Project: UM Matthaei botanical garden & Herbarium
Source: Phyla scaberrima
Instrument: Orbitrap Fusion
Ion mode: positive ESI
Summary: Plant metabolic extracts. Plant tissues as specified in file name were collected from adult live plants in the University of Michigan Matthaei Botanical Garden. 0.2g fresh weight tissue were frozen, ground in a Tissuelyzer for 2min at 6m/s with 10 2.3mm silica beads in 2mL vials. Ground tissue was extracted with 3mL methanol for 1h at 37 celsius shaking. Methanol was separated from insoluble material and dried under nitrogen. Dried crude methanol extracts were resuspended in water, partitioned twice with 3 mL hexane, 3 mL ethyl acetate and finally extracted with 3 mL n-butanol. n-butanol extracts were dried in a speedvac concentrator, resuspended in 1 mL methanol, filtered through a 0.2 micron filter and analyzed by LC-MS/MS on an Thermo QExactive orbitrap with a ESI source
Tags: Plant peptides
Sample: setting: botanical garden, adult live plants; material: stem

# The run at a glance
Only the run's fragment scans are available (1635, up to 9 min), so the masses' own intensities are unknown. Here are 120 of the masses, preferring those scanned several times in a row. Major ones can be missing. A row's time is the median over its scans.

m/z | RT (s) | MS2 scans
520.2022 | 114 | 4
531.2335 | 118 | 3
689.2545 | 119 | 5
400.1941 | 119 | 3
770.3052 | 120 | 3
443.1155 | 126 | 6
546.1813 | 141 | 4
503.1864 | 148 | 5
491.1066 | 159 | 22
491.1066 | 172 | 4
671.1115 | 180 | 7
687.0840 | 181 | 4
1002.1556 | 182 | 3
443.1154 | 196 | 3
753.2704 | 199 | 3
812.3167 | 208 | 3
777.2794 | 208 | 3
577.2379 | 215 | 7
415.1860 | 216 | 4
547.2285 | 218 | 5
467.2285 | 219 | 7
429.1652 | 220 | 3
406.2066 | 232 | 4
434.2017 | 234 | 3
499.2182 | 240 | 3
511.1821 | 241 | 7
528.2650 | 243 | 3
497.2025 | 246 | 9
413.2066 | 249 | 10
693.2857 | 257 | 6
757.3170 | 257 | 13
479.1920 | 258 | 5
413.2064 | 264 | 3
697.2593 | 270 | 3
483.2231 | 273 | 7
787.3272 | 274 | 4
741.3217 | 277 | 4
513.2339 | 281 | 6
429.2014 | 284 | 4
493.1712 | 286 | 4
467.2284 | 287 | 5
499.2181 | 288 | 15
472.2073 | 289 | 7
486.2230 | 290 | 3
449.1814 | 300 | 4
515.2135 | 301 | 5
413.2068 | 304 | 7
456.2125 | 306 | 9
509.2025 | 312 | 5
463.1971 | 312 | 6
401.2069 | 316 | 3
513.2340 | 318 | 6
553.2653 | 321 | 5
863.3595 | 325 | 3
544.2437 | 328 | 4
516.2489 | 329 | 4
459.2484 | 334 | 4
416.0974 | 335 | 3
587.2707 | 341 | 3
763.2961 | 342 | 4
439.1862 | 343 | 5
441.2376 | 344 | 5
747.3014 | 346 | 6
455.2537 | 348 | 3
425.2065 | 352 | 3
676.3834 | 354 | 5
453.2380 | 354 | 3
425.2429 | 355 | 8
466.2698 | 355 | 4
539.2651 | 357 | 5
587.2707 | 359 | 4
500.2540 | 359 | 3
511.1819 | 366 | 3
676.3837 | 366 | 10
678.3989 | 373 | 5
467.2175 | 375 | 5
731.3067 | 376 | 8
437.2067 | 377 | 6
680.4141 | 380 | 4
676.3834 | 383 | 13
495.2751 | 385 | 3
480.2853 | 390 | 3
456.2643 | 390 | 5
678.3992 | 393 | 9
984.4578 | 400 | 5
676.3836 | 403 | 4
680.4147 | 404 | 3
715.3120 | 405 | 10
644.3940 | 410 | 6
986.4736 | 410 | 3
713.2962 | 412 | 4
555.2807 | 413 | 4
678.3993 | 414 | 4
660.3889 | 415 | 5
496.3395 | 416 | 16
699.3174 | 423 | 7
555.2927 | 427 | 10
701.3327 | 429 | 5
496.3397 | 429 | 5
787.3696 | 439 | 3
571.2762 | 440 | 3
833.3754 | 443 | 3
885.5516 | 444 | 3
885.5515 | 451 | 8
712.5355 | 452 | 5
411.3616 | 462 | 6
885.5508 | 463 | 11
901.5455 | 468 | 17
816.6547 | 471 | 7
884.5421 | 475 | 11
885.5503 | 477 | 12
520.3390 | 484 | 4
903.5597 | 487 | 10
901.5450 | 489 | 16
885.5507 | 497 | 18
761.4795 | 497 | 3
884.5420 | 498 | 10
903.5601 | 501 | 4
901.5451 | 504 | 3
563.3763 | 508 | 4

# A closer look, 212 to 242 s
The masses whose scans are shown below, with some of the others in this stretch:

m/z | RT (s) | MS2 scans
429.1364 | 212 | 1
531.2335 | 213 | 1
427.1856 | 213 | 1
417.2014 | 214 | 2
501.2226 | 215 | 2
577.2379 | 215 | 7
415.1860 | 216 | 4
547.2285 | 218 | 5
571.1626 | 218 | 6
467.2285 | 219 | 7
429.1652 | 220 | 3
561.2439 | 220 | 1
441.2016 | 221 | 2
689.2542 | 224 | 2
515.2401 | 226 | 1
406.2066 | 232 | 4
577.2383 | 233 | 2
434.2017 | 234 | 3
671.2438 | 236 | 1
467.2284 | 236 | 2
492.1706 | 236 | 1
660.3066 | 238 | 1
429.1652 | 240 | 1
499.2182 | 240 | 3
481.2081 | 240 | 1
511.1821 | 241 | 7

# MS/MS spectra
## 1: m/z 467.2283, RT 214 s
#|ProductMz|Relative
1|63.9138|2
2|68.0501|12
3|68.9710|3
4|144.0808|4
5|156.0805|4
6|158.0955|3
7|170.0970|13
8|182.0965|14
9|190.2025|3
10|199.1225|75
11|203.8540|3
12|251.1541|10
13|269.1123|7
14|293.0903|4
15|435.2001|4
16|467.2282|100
C25H31N4O5+; most likely C25H30N4O5 as [M+H]+. No structure assigned. Estimated probability 0.73.
Assigned peaks:
- 467.2282 C25H31N4O5+ precursor
- 269.1123 C12H17N2O5+
- 251.1541 C17H19N2+
- 199.1225 C13H15N2+
- 182.0965 C13H12N+
- 170.0970 C12H12N+
- 158.0955 C11H12N+
- 156.0805 C11H10N+
- 144.0808 C10H10N+
- 68.0501 C4H6N+

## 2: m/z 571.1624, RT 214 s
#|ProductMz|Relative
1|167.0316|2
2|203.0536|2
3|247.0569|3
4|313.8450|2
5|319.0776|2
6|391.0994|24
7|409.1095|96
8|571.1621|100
C23H32NaO15+; most likely C23H32O15 as [M+Na]+. No structure assigned. Estimated probability 0.99.
Assigned peaks:
- 571.1621 C23H32NaO15+ precursor
- 409.1095 C17H22NaO10+
- 391.0994 C17H20NaO9+
Structure candidates for C23H32O15 [M+Na]+, most likely first:
- Sibiricose A6, COc1cc(C=CC(=O)OC2C(O)C(CO)OC2(CO)OC2OC(CO)C(O)C(O)C2O)cc(OC)c1O: 13%
- Sibiricose A1, COc1cc(C=CC(=O)OCC2OC(OC3(CO)OC(CO)C(O)C3O)C(O)C(O)C2O)cc(OC)c1O: 4%
- something else: 83%

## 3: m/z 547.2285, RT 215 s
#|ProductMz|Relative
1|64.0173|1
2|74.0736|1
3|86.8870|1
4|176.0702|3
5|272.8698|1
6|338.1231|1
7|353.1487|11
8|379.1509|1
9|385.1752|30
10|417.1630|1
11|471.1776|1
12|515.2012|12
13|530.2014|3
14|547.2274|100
C27H35N2O10+; most likely C27H34N2O10 as [M+H]+. No structure assigned. Estimated probability 0.97. Likely class: Indoles and derivatives.
Assigned peaks:
- 547.2274 C27H35N2O10+ precursor
- 530.2014 C27H32NO10+ (loss of NH3)
- 515.2012 C26H31N2O9+ (loss of CH4O)
- 385.1752 C21H25N2O5+
- 353.1487 C20H21N2O4+
- 338.1231 C16H20NO7+
- 176.0702 C10H10NO2+
Structure candidates for C27H34N2O10 [M+H]+, most likely first:
- COC(=O)C1=COC(C)C2CN3CCC4(C(=O)Nc5cc(OC6OC(CO)C(O)C(O)C6O)ccc54)C3CC12 (in silico): 10%
- COC(=O)C1=COC(C)C2CN3CCC4(C(=O)Nc5c(OC6OC(CO)C(O)C(O)C6O)cccc54)C3CC12 (in silico): 5%
- COC(=O)C1=COC(C)C2CN3CCC4(C(=O)Nc5ccc(OC6OC(CO)C(O)C(O)C6O)cc54)C3CC12 (in silico): 3%
- something else: 82%

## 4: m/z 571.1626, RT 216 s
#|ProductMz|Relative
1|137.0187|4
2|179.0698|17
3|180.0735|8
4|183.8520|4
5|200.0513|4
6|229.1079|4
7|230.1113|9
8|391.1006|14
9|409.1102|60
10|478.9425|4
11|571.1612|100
C23H32NaO15+; most likely C23H32O15 as [M+Na]+. No structure assigned. Estimated probability 0.74.
Assigned peaks:
- 571.1612 C23H32NaO15+ precursor
- 409.1102 C17H22NaO10+
- 391.1006 C17H20NaO9+
- 179.0698 C10H11O3+
Structure candidates for C23H32O15 [M+Na]+, most likely first:
- Sibiricose A6, COc1cc(C=CC(=O)OC2C(O)C(CO)OC2(CO)OC2OC(CO)C(O)C(O)C2O)cc(OC)c1O: 12%
- something else: 88%

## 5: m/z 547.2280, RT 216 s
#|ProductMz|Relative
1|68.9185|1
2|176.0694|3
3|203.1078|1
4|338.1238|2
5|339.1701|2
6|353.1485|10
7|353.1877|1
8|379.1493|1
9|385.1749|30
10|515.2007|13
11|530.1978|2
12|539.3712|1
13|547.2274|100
C27H35N2O10+; most likely C27H34N2O10 as [M+H]+. No structure assigned. Estimated probability 0.97.
Assigned peaks:
- 547.2274 C27H35N2O10+ precursor
- 515.2007 C26H31N2O9+ (loss of CH4O)
- 385.1749 C21H25N2O5+
- 379.1493 C18H23N2O7+
- 353.1485 C20H21N2O4+
- 339.1701 C20H23N2O3+
- 338.1238 C16H20NO7+
- 176.0694 C10H10NO2+
Structure candidates for C27H34N2O10 [M+H]+, most likely first:
- COC(=O)C1=COC(C)C2CN3CCC4(C(=O)Nc5cc(OC6OC(CO)C(O)C(O)C6O)ccc54)C3CC12 (in silico): 10%
- COC(=O)C1=COC(C)C2CN3CCC4(C(=O)Nc5c(OC6OC(CO)C(O)C(O)C6O)cccc54)C3CC12 (in silico): 5%
- COC(=O)C1=COC(C)C2CN3CCC4(C(=O)Nc5ccc(OC6OC(CO)C(O)C(O)C6O)cc54)C3CC12 (in silico): 3%
- something else: 82%

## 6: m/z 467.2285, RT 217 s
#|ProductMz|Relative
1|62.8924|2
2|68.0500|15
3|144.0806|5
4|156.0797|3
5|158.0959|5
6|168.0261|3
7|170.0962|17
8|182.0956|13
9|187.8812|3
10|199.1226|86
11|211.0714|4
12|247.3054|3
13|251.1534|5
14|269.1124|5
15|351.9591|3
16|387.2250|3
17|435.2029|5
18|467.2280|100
C25H31N4O5+; most likely C25H30N4O5 as [M+H]+. No structure assigned. Estimated probability 0.73.
Assigned peaks:
- 467.2280 C25H31N4O5+ precursor
- 435.2029 C24H27N4O4+ (loss of CH4O)
- 269.1124 C12H17N2O5+
- 251.1534 C17H19N2+
- 211.0714 C9H11N2O4+
- 199.1226 C13H15N2+
- 182.0956 C13H12N+
- 170.0962 C12H12N+
- 158.0959 C11H12N+
- 144.0806 C10H10N+
- 68.0500 C4H6N+

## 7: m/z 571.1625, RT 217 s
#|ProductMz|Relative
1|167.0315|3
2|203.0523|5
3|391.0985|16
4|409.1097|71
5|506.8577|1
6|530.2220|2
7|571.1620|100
C23H32NaO15+; most likely C23H32O15 as [M+Na]+. No structure assigned. Estimated probability 0.99.
Assigned peaks:
- 571.1620 C23H32NaO15+ precursor
- 409.1097 C17H22NaO10+
- 391.0985 C17H20NaO9+
- 203.0523 C6H12NaO6+
Structure candidates for C23H32O15 [M+Na]+, most likely first:
- Sibiricose A6, COc1cc(C=CC(=O)OC2C(O)C(CO)OC2(CO)OC2OC(CO)C(O)C(O)C2O)cc(OC)c1O: 13%
- Sibiricose A1, COc1cc(C=CC(=O)OCC2OC(OC3(CO)OC(CO)C(O)C3O)C(O)C(O)C2O)cc(OC)c1O: 4%
- something else: 83%

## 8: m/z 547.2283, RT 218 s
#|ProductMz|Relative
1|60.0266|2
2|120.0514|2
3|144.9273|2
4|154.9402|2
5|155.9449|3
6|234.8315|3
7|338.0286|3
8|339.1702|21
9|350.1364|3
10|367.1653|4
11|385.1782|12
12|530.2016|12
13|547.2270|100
C27H35N2O10+; most likely C27H34N2O10 as [M+H]+. No structure assigned. A better scan would help confirm this. Estimated probability 0.90.
Assigned peaks:
- 547.2270 C27H35N2O10+ precursor
- 530.2016 C27H32NO10+ (loss of NH3)
- 385.1782 C26H25O3+
- 367.1653 C21H23N2O4+
- 350.1364 C18H22O7+•
- 339.1702 C20H23N2O3+
Structure candidates for C27H34N2O10 [M+H]+, most likely first:
- COC(=O)C1=COC(C)C2CN3CCC4(C(=O)Nc5cc(OC6OC(CO)C(O)C(O)C6O)ccc54)C3CC12 (in silico): 9%
- COC(=O)C1=COC(C)C2CN3CCC4(C(=O)Nc5c(OC6OC(CO)C(O)C(O)C6O)cccc54)C3CC12 (in silico): 4%
- COC(=O)C1=COC(C)C2CN3CCC4(C(=O)Nc5ccc(OC6OC(CO)C(O)C(O)C6O)cc54)C3CC12 (in silico): 3%
- something else: 84%

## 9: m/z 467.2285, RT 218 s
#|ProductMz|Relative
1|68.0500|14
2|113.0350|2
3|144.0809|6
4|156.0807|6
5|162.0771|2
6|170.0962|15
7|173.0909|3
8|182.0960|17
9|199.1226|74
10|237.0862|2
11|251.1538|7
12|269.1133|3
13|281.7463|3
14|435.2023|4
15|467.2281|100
C25H31N4O5+; most likely C25H30N4O5 as [M+H]+. No structure assigned. Estimated probability 0.73.
Assigned peaks:
- 467.2281 C25H31N4O5+ precursor
- 435.2023 C24H27N4O4+ (loss of CH4O)
- 269.1133 C12H17N2O5+
- 251.1538 C17H19N2+
- 199.1226 C13H15N2+
- 182.0960 C13H12N+
- 170.0962 C12H12N+
- 156.0807 C11H10N+
- 144.0809 C10H10N+
- 68.0500 C4H6N+

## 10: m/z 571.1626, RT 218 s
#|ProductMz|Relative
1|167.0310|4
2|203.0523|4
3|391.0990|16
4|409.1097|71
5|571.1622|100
C23H32NaO15+; most likely C23H32O15 as [M+Na]+. No structure assigned. Estimated probability 0.99.
Assigned peaks:
- 571.1622 C23H32NaO15+ precursor
- 409.1097 C17H22NaO10+
- 391.0990 C17H20NaO9+
- 203.0523 C6H12NaO6+
- 167.0310 C6H8NaO4+
Structure candidates for C23H32O15 [M+Na]+, most likely first:
- Sibiricose A6, COc1cc(C=CC(=O)OC2C(O)C(CO)OC2(CO)OC2OC(CO)C(O)C(O)C2O)cc(OC)c1O: 13%
- Sibiricose A1, COc1cc(C=CC(=O)OCC2OC(OC3(CO)OC(CO)C(O)C3O)C(O)C(O)C2O)cc(OC)c1O: 4%
- something else: 83%

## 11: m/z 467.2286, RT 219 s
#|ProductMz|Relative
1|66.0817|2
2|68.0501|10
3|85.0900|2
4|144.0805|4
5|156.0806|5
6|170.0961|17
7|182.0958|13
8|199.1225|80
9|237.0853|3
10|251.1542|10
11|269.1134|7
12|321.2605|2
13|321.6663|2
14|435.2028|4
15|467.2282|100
C25H31N4O5+; most likely C25H30N4O5 as [M+H]+. No structure assigned. Estimated probability 0.73.
Assigned peaks:
- 467.2282 C25H31N4O5+ precursor
- 435.2028 C24H27N4O4+ (loss of CH4O)
- 269.1134 C12H17N2O5+
- 251.1542 C17H19N2+
- 199.1225 C13H15N2+
- 182.0958 C13H12N+
- 170.0961 C12H12N+
- 156.0806 C11H10N+
- 144.0805 C10H10N+
- 68.0501 C4H6N+

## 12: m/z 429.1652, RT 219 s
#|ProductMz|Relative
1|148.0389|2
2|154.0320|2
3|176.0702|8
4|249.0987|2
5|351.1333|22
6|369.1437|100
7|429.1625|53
Ranked ion formulas (unconfirmed): C22H25N2O7+ 0.85. If right, neutral C22H24N2O7, [M+H]+. Assuming C22H25N2O7+: assigned ions: 369.1437 C20H21N2O5+, 351.1333 C20H19N2O4+, 176.0702 C10H10NO2+. Precursor loses C2H4O2 to 369.1437.

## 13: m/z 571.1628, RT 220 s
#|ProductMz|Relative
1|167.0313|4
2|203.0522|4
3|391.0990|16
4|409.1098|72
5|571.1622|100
C23H32NaO15+; most likely C23H32O15 as [M+Na]+. No structure assigned. Estimated probability 0.99.
Assigned peaks:
- 571.1622 C23H32NaO15+ precursor
- 409.1098 C17H22NaO10+
- 391.0990 C17H20NaO9+
- 203.0522 C6H12NaO6+
- 167.0313 C6H8NaO4+
Structure candidates for C23H32O15 [M+Na]+, most likely first:
- Sibiricose A6, COc1cc(C=CC(=O)OC2C(O)C(CO)OC2(CO)OC2OC(CO)C(O)C(O)C2O)cc(OC)c1O: 13%
- Sibiricose A1, COc1cc(C=CC(=O)OCC2OC(OC3(CO)OC(CO)C(O)C3O)C(O)C(O)C2O)cc(OC)c1O: 4%
- something else: 83%

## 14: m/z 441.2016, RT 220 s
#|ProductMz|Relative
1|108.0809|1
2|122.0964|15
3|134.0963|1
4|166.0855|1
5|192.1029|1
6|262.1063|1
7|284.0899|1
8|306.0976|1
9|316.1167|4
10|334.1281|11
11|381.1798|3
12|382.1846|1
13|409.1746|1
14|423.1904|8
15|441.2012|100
C24H29N2O6+; most likely C24H28N2O6 as [M+H]+. No structure assigned. Estimated probability 0.84.
Assigned peaks:
- 441.2012 C24H29N2O6+ precursor
- 423.1904 C24H27N2O5+ (loss of H2O)
- 409.1746 C23H25N2O5+ (loss of CH4O)
- 381.1798 C22H25N2O4+ (loss of C2H4O2)
- 334.1281 C17H20NO6+
- 316.1167 C17H18NO5+
- 306.0976 C15H16NO6+
- 262.1063 C14H16NO4+
- 166.0855 C9H12NO2+
- 134.0963 C9H12N+
- 122.0964 C8H12N+
- 108.0809 C7H10N+

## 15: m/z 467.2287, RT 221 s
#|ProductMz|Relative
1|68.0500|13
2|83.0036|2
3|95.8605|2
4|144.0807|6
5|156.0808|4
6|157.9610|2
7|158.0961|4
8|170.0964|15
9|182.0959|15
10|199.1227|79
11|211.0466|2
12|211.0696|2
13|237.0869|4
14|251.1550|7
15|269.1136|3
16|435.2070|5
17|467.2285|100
C25H31N4O5+; most likely C25H30N4O5 as [M+H]+. No structure assigned. Estimated probability 0.73.
Assigned peaks:
- 467.2285 C25H31N4O5+ precursor
- 269.1136 C12H17N2O5+
- 237.0869 C11H13N2O4+
- 199.1227 C13H15N2+
- 182.0959 C13H12N+
- 170.0964 C12H12N+
- 158.0961 C11H12N+
- 156.0808 C11H10N+
- 144.0807 C10H10N+
- 68.0500 C4H6N+

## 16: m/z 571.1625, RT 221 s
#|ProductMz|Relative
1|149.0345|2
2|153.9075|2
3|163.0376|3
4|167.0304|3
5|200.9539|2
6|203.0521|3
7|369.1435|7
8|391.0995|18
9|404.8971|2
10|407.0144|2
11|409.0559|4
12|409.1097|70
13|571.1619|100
Tentatively Sibiricose A1, COc1cc(C=CC(=O)OCC2OC(OC3(CO)OC(CO)C(O)C3O)C(O)C(O)C2O)cc(OC)c1O or a related isomer (C23H32O15, [M+Na]+). A better scan would help confirm this. Estimated probability 0.53.
Assigned peaks:
- 571.1619 C23H32NaO15+ precursor
- 409.1097 C17H22NaO10+
- 391.0995 C17H20NaO9+
- 203.0521 C6H12NaO6+
- 167.0304 C6H8NaO4+

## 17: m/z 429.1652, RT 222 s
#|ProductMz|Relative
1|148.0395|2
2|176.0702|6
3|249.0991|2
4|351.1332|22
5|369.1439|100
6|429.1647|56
C22H25N2O7+; most likely C22H24N2O7 as [M+H]+. No structure assigned. Estimated probability 0.85.
Assigned peaks:
- 429.1647 C22H25N2O7+ precursor
- 369.1439 C20H21N2O5+ (loss of C2H4O2)
- 351.1332 C20H19N2O4+ (loss of C2H6O3)
- 176.0702 C10H10NO2+

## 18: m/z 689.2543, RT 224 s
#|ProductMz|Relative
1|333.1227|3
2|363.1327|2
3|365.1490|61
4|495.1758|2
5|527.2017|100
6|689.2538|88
Ranked ion formulas (unconfirmed): C33H41N2O14+ 0.33. Precursor loses C6H10O5 to 527.2017, C12H20O10 to 365.1490.

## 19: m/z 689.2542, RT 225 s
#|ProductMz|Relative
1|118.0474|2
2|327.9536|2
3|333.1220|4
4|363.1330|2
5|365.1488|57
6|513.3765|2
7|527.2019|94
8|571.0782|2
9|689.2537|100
Ranked ion formulas (unconfirmed): C33H41N2O14+ 0.33; C24H51O18P2+ 0.12. Precursor loses C6H10O5 to 527.2019, C12H20O10 to 365.1488.

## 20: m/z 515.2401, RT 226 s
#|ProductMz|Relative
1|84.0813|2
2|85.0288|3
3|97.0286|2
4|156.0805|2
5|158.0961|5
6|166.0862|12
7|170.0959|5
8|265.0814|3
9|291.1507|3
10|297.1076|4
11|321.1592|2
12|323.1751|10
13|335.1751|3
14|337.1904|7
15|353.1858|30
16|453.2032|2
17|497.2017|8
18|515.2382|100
Tentatively CC=C1CN2C3CC1C(COC1OC(CO)C(O)C(O)C1O)(C(=O)OC)C2Cc1c3[nH]c2ccccc12 or a related isomer (C27H34N2O8, [M+H]+). Estimated probability 0.53.
Assigned peaks:
- 515.2382 C27H35N2O8+ precursor
- 353.1858 C21H25N2O3+
- 337.1904 C21H25N2O2+
- 335.1751 C21H23N2O2+
- 323.1751 C20H23N2O2+
- 321.1592 C20H21N2O2+
- 297.1076 C13H17N2O6+
- 265.0814 C12H13N2O5+
- 170.0959 C12H12N+
- 166.0862 C9H12NO2+
- 158.0961 C11H12N+
- 156.0805 C11H10N+
- 97.0286 C5H5O2+
- 85.0288 C4H5O2+
- 84.0813 C5H10N+

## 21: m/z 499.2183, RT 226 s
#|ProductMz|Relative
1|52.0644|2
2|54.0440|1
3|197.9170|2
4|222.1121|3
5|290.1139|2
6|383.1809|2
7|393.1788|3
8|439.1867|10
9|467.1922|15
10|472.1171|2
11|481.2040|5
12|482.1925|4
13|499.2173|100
Precursor loses NH3 to 482.1925, CH4O to 467.1922.

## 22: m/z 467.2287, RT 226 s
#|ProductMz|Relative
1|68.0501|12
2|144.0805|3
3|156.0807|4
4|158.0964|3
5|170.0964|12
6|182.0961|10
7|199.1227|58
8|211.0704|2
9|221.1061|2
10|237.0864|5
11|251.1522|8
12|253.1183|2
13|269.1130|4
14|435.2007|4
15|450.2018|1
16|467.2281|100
C25H31N4O5+; most likely C25H30N4O5 as [M+H]+. No structure assigned. Estimated probability 0.73.
Assigned peaks:
- 467.2281 C25H31N4O5+ precursor
- 269.1130 C12H17N2O5+
- 251.1522 C14H21NO3+•
- 237.0864 C11H13N2O4+
- 199.1227 C13H15N2+
- 182.0961 C13H12N+
- 170.0964 C12H12N+
- 158.0964 C11H12N+
- 156.0807 C11H10N+
- 144.0805 C10H10N+
- 68.0501 C4H6N+

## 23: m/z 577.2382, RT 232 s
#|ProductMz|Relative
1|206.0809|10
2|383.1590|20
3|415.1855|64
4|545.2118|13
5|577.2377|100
C28H37N2O11+; most likely C28H36N2O11 as [M+H]+. No structure assigned. A better scan would help confirm this. Estimated probability 0.92.
Assigned peaks:
- 577.2377 C28H37N2O11+ precursor
- 545.2118 C27H33N2O10+ (loss of CH4O)
- 415.1855 C22H27N2O6+
- 383.1590 C21H23N2O5+
- 206.0809 C11H12NO3+

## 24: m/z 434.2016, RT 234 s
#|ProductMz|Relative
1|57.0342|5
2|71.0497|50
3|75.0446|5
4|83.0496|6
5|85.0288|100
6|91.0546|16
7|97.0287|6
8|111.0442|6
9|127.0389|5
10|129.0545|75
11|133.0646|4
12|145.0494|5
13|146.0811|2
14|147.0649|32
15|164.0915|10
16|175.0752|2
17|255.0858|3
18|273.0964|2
C19H32NO10+; most likely C19H28O10 as [M+NH4]+. No structure assigned. Estimated probability 1.00.
Assigned peaks:
- 164.0915 C6H14NO4+
- 147.0649 C6H11O4+
- 145.0494 C6H9O4+
- 129.0545 C6H9O3+
- 127.0389 C6H7O3+
- 111.0442 C6H7O2+
- 97.0287 C5H5O2+
- 91.0546 C7H7+
- 85.0288 C4H5O2+
- 83.0496 C5H7O+
- 75.0446 C3H7O2+
- 71.0497 C4H7O+
- 57.0342 C3H5O+
Structure candidates for C19H28O10 [M+NH4]+, most likely first:
- hydrangeifolin I, CC1OC(OCC2OC(OCc3ccccc3)C(O)C(O)C2O)C(O)C(O)C1O: 15%
- CC1OC(OC2C(OCc3ccccc3)OC(CO)C(O)C2O)C(O)C(O)C1O: 12%
- something else: 73%

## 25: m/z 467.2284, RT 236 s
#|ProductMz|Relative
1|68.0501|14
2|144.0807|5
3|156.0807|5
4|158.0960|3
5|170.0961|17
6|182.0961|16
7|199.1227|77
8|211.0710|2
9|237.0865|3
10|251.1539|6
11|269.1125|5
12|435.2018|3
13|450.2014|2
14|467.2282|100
C25H31N4O5+; most likely C25H30N4O5 as [M+H]+. No structure assigned. Estimated probability 0.73.
Assigned peaks:
- 467.2282 C25H31N4O5+ precursor
- 435.2018 C24H27N4O4+ (loss of CH4O)
- 269.1125 C12H17N2O5+
- 251.1539 C17H19N2+
- 199.1227 C13H15N2+
- 182.0961 C13H12N+
- 170.0961 C12H12N+
- 156.0807 C11H10N+
- 144.0807 C10H10N+
- 68.0501 C4H6N+

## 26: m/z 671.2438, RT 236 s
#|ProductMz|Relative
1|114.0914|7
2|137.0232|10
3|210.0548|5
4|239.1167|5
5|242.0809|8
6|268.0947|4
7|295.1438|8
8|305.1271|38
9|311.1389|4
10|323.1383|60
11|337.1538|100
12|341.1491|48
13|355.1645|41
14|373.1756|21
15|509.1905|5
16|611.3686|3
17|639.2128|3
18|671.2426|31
Tentative composition C33H39N2O13+. Estimated probability 0.64.
Assigned peaks:
- 671.2426 C33H39N2O13+ precursor
- 509.1905 C27H29N2O8+
- 373.1756 C20H25N2O5+
- 355.1645 C20H23N2O4+
- 341.1491 C19H21N2O4+
- 337.1538 C20H21N2O3+
- 323.1383 C19H19N2O3+
- 311.1389 C18H19N2O3+
- 305.1271 C19H17N2O2+
- 295.1438 C18H19N2O2+
- 242.0809 C14H12NO3+
- 239.1167 C15H15N2O+
- 210.0548 C13H8NO2+
- 137.0232 C7H5O3+
- 114.0914 C6H12NO+

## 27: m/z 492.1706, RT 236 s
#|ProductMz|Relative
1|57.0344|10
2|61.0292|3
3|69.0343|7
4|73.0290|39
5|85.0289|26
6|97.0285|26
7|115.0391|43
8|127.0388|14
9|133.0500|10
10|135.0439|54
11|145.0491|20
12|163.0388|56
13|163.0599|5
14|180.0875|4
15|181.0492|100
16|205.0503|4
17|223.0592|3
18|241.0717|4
C20H30NO13+; most likely C20H26O13 as [M+NH4]+. No structure assigned. Estimated probability 0.97. Likely class: Organooxygen compounds.
Assigned peaks:
- 181.0492 C9H9O4+
- 163.0599 C6H11O5+
- 163.0388 C9H7O3+
- 145.0491 C6H9O4+
- 135.0439 C8H7O2+
- 133.0500 C5H9O4+
- 127.0388 C6H7O3+
- 115.0391 C5H7O3+
- 97.0285 C5H5O2+
- 85.0289 C4H5O2+
- 73.0290 C3H5O2+
- 69.0343 C4H5O+
- 57.0344 C3H5O+
Structure candidates for C20H26O13 [M+NH4]+, most likely first:
- COC(=O)c1ccccc1C(=O)OC1OC(COC2OCC(O)C(O)C2O)C(O)C(O)C1O (in silico): 14%
- something else: 86%

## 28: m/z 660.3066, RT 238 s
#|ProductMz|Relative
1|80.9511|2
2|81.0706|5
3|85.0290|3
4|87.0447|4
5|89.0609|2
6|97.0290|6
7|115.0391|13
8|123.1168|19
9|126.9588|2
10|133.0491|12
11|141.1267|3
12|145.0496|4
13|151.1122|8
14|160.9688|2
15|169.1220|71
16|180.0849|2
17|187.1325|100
C27H50NO17+; most likely C27H46O17 as [M+NH4]+. No structure assigned. Estimated probability 0.99.
Assigned peaks:
- 187.1325 C10H19O3+
- 169.1220 C10H17O2+
- 151.1122 C10H15O+
- 133.0491 C5H9O4+
- 123.1168 C9H15+
- 115.0391 C5H7O3+
- 97.0290 C5H5O2+
- 87.0447 C4H7O2+
- 81.0706 C6H9+

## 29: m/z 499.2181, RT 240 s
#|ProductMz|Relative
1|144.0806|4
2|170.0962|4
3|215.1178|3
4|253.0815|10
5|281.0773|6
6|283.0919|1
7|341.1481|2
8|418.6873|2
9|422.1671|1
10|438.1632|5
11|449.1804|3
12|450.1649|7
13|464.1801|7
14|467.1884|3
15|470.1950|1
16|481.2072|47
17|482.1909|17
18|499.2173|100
C25H31N4O7+; most likely C25H30N4O7 as [M+H]+. No structure assigned. Estimated probability 0.93.
Assigned peaks:
- 499.2173 C25H31N4O7+ precursor
- 482.1909 C25H28N3O7+ (loss of NH3)
- 481.2072 C25H29N4O6+ (loss of H2O)
- 464.1801 C25H26N3O6+ (loss of H2O + NH3)
- 450.1649 C24H24N3O6+
- 449.1804 C24H25N4O5+
- 341.1481 C19H21N2O4+
- 281.0773 C12H13N2O6+
- 253.0815 C11H13N2O5+
- 215.1178 C13H15N2O+
- 170.0962 C12H12N+
- 144.0806 C10H10N+

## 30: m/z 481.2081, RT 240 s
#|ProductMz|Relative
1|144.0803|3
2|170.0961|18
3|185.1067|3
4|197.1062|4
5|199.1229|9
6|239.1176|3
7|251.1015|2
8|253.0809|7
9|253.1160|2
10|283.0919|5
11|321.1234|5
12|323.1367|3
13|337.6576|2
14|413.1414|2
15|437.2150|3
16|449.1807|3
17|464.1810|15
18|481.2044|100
Appears at about the same time as scan 29, and together they fit one molecule, C25H30N4O7, as [M+H]+ there and [M+H-H2O]+ here. Going by this scan only: Ranked ion formulas (unconfirmed): C25H29N4O6+ 0.66. If right, neutral C25H28N4O6, [M+H]+. Assuming C25H29N4O6+: assigned product ions: 464.1810 C25H26N3O6+, 449.1807 C24H25N4O5+, 321.1234 C19H17N2O3+, 283.0919 C12H15N2O6+, 253.0809 C11H13N2O5+, 251.1015 C12H15N2O4+, 239.1176 C15H15N2O+, 199.1229 C13H15N2+, 197.1062 C13H13N2+, 185.1067 C12H13N2+, 170.0961 C12H12N+, 144.0803 C10H10N+. Precursor loses NH3 to 464.1810, CH4O to 449.1807.

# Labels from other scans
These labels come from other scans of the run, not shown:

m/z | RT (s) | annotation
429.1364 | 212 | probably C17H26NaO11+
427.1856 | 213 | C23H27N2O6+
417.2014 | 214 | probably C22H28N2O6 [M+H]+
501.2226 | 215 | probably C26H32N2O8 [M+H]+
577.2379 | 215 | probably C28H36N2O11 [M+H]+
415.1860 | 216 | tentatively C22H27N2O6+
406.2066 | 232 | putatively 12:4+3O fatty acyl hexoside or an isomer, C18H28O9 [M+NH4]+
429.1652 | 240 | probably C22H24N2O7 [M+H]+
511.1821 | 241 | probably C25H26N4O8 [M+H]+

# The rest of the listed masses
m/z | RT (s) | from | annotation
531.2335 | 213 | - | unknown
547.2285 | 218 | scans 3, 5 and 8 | probably C27H34N2O10 [M+H]+
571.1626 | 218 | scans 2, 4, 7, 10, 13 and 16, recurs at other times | tentatively Sibiricose A1 or an isomer, C23H32O15 [M+Na]+ (perhaps background, or a peak's tail)
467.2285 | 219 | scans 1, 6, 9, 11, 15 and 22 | probably C25H30N4O5 [M+H]+
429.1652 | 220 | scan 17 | probably C22H24N2O7 [M+H]+
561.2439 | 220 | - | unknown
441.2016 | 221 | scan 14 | probably C24H28N2O6 [M+H]+
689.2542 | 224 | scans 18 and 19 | unknown
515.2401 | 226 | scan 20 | tentatively CC=C1CN2C3CC1C(COC1OC(CO)C(O)C(O)C1O)(C(=O)OC)C2Cc1c3[nH]c2ccccc12 or an isomer, C27H34N2O8 [M+H]+
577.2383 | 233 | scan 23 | probably C28H36N2O11 [M+H]+
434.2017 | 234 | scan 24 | probably C19H28O10 [M+NH4]+
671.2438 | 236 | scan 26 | tentatively C33H39N2O13+
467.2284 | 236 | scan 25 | probably C25H30N4O5 [M+H]+
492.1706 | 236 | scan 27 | probably C20H26O13 [M+NH4]+
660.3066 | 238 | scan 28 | probably C27H46O17 [M+NH4]+
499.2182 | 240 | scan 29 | probably C25H30N4O7 [M+H]+
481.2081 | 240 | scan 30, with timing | probably [M+H-H2O]+ of the molecule that gives 499.2182 (C25H30N4O7)

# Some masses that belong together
- At 240 s, 2 masses probably come from one molecule, C25H30N4O7: 499.2182 [M+H]+ and 481.2081 [M+H-H2O]+.